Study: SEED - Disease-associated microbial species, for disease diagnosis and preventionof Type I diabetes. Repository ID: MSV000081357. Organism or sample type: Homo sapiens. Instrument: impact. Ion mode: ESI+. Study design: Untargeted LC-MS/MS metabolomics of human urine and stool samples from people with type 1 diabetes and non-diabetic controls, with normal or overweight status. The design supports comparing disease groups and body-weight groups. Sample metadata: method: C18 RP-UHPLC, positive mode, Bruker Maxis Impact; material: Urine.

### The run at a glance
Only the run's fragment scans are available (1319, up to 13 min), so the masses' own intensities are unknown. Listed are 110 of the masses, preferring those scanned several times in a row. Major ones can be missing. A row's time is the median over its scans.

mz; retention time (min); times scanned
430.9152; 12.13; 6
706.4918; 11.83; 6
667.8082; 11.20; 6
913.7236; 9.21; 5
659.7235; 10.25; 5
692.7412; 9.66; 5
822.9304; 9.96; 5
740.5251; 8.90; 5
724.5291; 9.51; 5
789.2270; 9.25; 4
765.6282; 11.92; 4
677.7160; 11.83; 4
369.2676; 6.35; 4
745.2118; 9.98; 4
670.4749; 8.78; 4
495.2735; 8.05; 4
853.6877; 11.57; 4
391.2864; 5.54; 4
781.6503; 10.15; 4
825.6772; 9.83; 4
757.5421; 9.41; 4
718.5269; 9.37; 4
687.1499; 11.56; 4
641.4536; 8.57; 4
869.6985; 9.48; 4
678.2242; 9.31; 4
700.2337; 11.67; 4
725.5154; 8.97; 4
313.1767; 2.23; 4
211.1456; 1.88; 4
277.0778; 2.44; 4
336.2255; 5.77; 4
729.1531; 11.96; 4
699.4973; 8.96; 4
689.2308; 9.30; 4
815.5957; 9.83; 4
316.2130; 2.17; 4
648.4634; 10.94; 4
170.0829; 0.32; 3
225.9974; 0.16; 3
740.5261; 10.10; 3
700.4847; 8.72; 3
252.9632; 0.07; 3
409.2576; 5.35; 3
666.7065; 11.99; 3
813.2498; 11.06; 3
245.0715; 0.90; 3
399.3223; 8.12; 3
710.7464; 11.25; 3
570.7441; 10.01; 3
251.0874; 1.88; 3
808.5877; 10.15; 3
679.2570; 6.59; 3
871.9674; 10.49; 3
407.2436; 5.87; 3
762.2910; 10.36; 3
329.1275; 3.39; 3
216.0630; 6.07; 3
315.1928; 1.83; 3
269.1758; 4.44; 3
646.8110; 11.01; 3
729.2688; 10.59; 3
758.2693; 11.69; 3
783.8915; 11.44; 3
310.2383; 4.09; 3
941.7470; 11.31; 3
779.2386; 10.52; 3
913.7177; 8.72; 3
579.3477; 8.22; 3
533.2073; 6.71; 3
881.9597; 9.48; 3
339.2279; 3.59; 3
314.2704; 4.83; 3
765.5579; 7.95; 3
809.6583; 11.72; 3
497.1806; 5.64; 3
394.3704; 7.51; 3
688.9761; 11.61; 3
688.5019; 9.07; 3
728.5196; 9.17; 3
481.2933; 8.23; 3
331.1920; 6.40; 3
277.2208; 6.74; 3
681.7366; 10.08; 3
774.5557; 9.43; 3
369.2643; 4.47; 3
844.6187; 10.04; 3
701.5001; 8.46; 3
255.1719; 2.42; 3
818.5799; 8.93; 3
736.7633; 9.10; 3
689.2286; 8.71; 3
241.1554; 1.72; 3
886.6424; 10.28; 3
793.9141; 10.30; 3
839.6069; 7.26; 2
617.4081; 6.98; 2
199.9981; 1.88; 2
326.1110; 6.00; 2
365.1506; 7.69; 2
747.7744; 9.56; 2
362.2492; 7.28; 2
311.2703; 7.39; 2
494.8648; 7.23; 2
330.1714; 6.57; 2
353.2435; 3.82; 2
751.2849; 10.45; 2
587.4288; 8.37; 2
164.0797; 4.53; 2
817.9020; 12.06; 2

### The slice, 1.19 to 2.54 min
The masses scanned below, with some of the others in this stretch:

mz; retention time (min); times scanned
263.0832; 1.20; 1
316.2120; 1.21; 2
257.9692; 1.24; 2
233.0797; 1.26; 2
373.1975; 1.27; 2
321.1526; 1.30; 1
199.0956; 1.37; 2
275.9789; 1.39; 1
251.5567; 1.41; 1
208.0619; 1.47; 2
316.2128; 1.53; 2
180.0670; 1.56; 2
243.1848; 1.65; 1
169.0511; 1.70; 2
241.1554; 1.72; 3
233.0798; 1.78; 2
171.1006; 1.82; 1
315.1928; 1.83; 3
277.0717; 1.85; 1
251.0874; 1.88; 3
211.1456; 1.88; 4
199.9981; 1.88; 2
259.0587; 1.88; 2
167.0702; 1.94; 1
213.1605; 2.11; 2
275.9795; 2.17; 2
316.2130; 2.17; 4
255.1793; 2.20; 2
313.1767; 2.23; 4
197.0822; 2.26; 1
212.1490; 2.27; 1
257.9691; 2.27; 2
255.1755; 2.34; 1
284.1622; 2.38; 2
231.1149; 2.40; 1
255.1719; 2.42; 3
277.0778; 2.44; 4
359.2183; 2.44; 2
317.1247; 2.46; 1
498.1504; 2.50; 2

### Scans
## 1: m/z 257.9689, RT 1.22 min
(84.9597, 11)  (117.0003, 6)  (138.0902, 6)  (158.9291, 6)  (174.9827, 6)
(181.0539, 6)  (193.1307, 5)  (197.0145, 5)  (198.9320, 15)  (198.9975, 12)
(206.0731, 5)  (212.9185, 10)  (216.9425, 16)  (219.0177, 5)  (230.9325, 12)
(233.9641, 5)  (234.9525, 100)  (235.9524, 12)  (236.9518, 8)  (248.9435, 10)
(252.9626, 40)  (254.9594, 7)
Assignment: Likely inorganic or metal-containing ion. Estimated probability 0.80.

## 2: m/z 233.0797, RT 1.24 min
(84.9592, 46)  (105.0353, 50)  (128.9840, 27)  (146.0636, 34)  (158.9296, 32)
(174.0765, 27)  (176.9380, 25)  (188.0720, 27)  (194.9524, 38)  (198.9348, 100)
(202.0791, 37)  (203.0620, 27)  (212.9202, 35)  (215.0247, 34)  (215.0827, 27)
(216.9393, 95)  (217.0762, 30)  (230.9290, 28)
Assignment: Likely inorganic or metal-containing ion. A better scan would help confirm this. Estimated probability 0.76.

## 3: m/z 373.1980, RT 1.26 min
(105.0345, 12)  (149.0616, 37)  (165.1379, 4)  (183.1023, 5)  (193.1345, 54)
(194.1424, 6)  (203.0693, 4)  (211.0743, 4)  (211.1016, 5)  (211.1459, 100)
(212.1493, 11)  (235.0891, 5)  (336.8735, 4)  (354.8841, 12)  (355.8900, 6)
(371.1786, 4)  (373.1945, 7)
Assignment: Losses from the precursor: C6H10O5 to 211.1459, C6H12O6 to 193.1345. Ion formula probably C17H29N2O7+. Estimated probability 0.61.

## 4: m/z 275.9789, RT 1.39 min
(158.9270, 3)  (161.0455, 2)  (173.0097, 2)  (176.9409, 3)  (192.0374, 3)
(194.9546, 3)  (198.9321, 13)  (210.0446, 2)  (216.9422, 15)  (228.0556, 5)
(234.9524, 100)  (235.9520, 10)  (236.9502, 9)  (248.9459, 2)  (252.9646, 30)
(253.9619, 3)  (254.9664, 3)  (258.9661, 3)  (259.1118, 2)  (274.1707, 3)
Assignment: Likely inorganic or metal-containing ion. Estimated probability 0.80.

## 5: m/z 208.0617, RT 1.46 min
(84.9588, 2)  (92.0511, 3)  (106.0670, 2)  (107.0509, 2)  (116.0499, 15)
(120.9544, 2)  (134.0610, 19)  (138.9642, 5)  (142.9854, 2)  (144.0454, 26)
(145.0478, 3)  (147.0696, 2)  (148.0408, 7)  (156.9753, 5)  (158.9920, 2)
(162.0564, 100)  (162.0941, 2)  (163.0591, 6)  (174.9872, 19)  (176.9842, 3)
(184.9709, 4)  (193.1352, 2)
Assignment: Assigned ions: 162.0564 C9H8NO2+, 148.0408 C8H6NO2+, 144.0454 C9H6NO+, 134.0610 C8H8NO+, 116.0499 C8H6N+. C10H10NO4+; most likely C10H9NO4 as [M+H]+. No structure assigned. Estimated probability 0.97. Likely class: Indoles and derivatives.
Possible structures for C10H9NO4 [M+H]+ (probability):
- 2-(7-hydroxy-2-oxo-1,3-dihydroindol-3-yl)acetic acid, O=C(O)CC1C(=O)Nc2c(O)cccc21: 0.14
- 2-(6-hydroxy-2-oxo-1,3-dihydroindol-3-yl)acetic acid, O=C(O)CC1C(=O)Nc2cc(O)ccc21: 0.05
- 2-(5-hydroxy-2-oxo-1,3-dihydroindol-3-yl)acetic acid, O=C(O)CC1C(=O)Nc2ccc(O)cc21 (in silico): 0.03
- none of these: 0.78

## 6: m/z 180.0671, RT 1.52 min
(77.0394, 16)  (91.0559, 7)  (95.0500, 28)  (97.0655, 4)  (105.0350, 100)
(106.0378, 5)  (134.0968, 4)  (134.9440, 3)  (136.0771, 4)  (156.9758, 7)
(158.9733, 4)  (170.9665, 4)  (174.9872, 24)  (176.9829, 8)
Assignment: Composition C9H10NO3+; not identified further. Estimated probability 1.00. Likely class: Benzene and substituted derivatives.

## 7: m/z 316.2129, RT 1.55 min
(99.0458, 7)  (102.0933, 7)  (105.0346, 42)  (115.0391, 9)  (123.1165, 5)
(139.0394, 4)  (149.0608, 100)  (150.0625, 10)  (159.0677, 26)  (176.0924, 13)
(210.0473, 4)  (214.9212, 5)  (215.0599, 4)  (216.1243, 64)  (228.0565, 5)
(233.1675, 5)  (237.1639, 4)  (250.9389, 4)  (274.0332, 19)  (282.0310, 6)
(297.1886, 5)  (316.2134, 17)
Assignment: [M+H]+ of C16H29NO5; a weak lead is COC(=O)CCC(=O)OCCN1C(C)(C)CC(O)CC1(C)C or something close to it. Estimated probability 0.52.
Possible structures for C16H29NO5 [M+H]+ (probability):
- COC(=O)CCC(=O)OCCN1C(C)(C)CC(O)CC1(C)C: 0.41
- C=C(CC(=O)OC)OOCCN1C(C)(C)CC(O)CC1(C)C: 0.07
- COC(=O)CCC(=O)OCCN1C(C)(C)CCC(O)C1(C)C: 0.05
- none of these: 0.47

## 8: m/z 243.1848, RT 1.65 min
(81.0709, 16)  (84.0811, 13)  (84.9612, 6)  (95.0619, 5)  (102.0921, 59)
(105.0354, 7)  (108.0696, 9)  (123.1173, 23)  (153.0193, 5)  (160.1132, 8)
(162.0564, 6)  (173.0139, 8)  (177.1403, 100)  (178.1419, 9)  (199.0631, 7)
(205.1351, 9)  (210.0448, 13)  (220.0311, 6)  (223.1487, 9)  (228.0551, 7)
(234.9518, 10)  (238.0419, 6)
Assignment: Small ions: 95.0619 C5H7N2+, 84.0811 C5H10N+, 81.0709 C6H9+.

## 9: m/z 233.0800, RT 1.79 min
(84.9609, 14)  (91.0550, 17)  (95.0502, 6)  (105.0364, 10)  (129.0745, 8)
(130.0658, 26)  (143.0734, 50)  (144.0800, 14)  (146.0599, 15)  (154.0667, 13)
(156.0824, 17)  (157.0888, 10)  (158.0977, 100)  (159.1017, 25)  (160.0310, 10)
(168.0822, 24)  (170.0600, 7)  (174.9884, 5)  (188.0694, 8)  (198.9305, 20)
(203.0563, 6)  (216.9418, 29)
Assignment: Composition C11H14NaO4+; not identified further. Another ion of the same compound would help confirm this. Much of the strong signal is not assigned to this ion.

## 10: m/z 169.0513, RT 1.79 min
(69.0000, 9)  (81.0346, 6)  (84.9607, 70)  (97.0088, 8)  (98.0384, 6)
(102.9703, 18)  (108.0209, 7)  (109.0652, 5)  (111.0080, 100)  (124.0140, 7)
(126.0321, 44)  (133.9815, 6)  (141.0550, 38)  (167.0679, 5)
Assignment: Losses from the precursor: CO to 141.0550. [M+H]+ of C8H8O4; best candidate, uncertain: 2,6-Dimethoxyquinone, COC1=CC(=O)C=C(OC)C1=O. Estimated probability 0.58.
Possible structures for C8H8O4 [M+H]+ (probability):
- 2,6-Dimethoxyquinone, COC1=CC(=O)C=C(OC)C1=O: 0.58
- 2,5-Dimethoxy-1,4-benzoquinone, COC1=CC(=O)C(OC)=CC1=O: 0.14
- 4,5-dimethoxycyclohexa-3,5-diene-1,2-dione, COC1=CC(=O)C(=O)C=C1OC: 0.05
- 3,5-dimethoxycyclohexa-3,5-diene-1,2-dione, COC1=CC(=O)C(=O)C(OC)=C1: 0.04
- none of these: 0.19

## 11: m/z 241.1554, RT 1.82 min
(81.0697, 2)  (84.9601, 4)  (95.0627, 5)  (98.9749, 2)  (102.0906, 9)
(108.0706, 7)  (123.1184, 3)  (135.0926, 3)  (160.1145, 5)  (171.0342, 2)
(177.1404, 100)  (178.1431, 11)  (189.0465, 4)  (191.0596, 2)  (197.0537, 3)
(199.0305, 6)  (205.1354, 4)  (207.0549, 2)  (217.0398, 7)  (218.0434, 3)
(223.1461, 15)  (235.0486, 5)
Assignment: Losses from the precursor: H2O to 223.1461, CH2O2 + H2O to 177.1404. Formula candidates: C12H21N2O3+ 0.82. If right, neutral C12H20N2O3, [M+H]+.

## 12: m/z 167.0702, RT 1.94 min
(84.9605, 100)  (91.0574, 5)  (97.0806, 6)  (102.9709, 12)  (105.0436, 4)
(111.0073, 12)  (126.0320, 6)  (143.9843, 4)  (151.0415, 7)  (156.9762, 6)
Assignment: Losses from the precursor: C4H8 to 111.0073. Ion formula probably C9H11O3+. A better scan would help confirm this. Much of the strong signal is not assigned to this ion.

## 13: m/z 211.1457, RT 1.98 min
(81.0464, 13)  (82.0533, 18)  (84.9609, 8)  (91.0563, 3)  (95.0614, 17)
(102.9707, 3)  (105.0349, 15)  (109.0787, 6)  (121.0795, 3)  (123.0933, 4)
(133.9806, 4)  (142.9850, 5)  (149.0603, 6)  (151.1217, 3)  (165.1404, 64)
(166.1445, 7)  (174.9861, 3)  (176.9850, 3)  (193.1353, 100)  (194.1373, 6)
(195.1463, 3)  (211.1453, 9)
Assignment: C11H19N2O2+; most likely C11H18N2O2 as [M+H]+. No structure assigned. Estimated probability 0.97. Likely class: Fatty Acyls.
Possible structures for C11H18N2O2 [M+H]+ (probability):
- 8-(1H-imidazol-5-yl)octanoic acid, O=C(O)CCCCCCCc1cnc[nH]1: 0.44
- none of these: 0.56

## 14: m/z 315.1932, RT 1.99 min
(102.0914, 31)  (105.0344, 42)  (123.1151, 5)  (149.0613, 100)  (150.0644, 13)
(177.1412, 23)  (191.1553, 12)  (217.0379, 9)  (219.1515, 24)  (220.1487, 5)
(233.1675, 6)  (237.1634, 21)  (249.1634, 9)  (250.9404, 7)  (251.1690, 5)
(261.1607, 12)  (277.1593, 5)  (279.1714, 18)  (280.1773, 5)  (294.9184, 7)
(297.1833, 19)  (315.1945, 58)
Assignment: Losses from the precursor: H2O to 297.1833, 2 H2O to 279.1714, 3 H2O to 261.1607.

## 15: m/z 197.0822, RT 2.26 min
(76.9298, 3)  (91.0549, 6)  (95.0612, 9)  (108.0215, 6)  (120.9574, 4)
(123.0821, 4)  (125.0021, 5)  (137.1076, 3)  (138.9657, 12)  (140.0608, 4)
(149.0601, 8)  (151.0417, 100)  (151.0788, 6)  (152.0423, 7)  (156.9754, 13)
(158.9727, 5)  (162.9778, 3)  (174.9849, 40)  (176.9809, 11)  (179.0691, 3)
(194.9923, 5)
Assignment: Losses from the precursor: C2H6O to 151.0417. Ion formula probably C10H13O4+. Much of the strong signal is not assigned to this ion.

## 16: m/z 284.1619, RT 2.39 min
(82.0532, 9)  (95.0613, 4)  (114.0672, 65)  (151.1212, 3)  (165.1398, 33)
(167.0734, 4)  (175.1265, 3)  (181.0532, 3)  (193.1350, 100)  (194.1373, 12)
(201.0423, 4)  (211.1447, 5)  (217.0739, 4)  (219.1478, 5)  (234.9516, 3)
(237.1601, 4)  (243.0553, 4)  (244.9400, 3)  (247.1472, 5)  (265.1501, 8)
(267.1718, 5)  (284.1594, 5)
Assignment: Ion formula probably C13H22N3O4+. Another ion of the same compound would help confirm this. Estimated probability 0.52.

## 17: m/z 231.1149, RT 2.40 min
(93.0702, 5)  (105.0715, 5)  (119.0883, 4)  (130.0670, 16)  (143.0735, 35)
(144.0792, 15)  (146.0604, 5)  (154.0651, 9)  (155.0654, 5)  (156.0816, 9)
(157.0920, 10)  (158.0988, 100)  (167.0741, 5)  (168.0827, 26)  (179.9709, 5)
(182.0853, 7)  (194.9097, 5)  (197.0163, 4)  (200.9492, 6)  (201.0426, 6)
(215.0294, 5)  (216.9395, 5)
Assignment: Composition C13H15N2O2+; not identified further. Much of the strong signal is not assigned to this ion.

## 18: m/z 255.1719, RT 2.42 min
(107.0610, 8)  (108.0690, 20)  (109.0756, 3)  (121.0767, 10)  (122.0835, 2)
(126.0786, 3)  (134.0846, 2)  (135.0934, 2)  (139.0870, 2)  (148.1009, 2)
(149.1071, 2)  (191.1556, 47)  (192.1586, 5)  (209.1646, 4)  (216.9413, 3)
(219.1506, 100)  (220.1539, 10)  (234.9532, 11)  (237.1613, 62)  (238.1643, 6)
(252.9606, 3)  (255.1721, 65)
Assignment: Composition C13H23N2O3+; not identified further. Estimated probability 0.98.
Possible structures for C13H22N2O3 [M+H]+ (probability):
- O=C(O)CCCCCCCCC(O)c1cnc[nH]1 (in silico): 0.11
- none of these: 0.89

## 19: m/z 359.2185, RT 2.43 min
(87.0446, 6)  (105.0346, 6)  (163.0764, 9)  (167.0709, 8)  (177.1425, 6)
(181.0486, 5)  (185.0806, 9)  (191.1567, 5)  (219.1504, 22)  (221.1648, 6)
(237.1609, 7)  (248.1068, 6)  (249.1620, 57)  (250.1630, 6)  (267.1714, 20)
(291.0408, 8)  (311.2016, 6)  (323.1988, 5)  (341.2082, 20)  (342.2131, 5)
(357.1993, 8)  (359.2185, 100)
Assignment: Losses from the precursor: H2O to 341.2082. Ion formula probably C17H31N2O6+. Another ion of the same compound would help confirm this. Estimated probability 0.69.

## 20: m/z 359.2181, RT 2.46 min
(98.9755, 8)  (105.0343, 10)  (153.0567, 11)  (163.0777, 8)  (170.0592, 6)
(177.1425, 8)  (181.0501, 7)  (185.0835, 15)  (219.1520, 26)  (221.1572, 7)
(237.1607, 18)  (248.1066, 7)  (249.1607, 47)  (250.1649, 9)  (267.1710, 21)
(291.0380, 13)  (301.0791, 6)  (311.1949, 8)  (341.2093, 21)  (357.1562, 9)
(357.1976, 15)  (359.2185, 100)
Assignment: Losses from the precursor: H2O to 341.2093. Ion formula probably C17H31N2O6+. Another ion of the same compound would help confirm this. Estimated probability 0.51.

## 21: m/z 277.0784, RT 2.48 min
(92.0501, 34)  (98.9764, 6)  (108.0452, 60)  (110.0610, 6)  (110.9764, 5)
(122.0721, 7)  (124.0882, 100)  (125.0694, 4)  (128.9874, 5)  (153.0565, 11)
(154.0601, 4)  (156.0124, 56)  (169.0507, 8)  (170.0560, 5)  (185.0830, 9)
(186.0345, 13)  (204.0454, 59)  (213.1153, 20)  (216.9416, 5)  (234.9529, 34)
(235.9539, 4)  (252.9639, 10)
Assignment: C12H13N4O2S+; most likely C12H12N4O2S as [M+H]+. No structure assigned. Estimated probability 0.83. Likely class: Benzene and substituted derivatives.

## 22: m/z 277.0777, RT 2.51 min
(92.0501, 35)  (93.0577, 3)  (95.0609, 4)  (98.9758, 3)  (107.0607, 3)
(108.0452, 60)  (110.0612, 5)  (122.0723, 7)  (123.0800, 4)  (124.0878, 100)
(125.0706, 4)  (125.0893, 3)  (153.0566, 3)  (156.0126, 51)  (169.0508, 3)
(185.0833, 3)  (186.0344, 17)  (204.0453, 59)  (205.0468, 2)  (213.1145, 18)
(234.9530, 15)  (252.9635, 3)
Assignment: C12H13N4O2S+; most likely C12H12N4O2S as [M+H]+. No structure assigned. Estimated probability 0.86. Likely class: Benzene and substituted derivatives.

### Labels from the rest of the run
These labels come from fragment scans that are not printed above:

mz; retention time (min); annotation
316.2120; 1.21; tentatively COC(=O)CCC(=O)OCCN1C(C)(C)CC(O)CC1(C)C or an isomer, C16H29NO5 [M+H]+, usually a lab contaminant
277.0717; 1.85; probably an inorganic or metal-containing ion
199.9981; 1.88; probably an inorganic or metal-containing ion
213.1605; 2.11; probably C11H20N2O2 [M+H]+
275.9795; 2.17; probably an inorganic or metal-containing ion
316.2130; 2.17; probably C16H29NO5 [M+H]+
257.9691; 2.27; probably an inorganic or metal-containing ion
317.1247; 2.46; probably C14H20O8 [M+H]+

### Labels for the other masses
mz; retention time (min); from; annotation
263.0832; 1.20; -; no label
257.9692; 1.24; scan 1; probably an inorganic or metal-containing ion
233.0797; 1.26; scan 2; probably an inorganic or metal-containing ion
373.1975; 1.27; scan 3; tentatively C17H29N2O7+
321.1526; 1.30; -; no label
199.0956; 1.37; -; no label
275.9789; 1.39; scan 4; probably an inorganic or metal-containing ion
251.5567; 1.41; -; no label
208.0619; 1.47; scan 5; probably C10H9NO4 [M+H]+
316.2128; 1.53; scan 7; tentatively COC(=O)CCC(=O)OCCN1C(C)(C)CC(O)CC1(C)C or an isomer, C16H29NO5 [M+H]+, usually a lab contaminant
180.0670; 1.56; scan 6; C9H10NO3+
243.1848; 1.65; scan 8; no label
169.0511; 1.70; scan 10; tentatively 2,6-Dimethoxyquinone, C8H8O4 [M+H]+
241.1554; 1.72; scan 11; no label
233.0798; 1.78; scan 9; probably C11H14NaO4+ (the spectrum may be mixed)
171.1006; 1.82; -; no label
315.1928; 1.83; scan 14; no label
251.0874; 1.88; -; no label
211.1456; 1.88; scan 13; probably C11H18N2O2 [M+H]+
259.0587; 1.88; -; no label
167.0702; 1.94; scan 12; tentatively C9H11O3+ (the spectrum may be mixed)
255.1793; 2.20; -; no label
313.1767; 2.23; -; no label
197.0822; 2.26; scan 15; tentatively C10H13O4+ (the spectrum may be mixed)
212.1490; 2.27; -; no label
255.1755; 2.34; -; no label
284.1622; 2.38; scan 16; tentatively C13H22N3O4+
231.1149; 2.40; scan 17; probably C13H15N2O2+ (the spectrum may be mixed)
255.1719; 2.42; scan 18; C13H23N2O3+
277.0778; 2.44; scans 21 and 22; probably C12H12N4O2S [M+H]+
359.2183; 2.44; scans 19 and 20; tentatively C17H31N2O6+
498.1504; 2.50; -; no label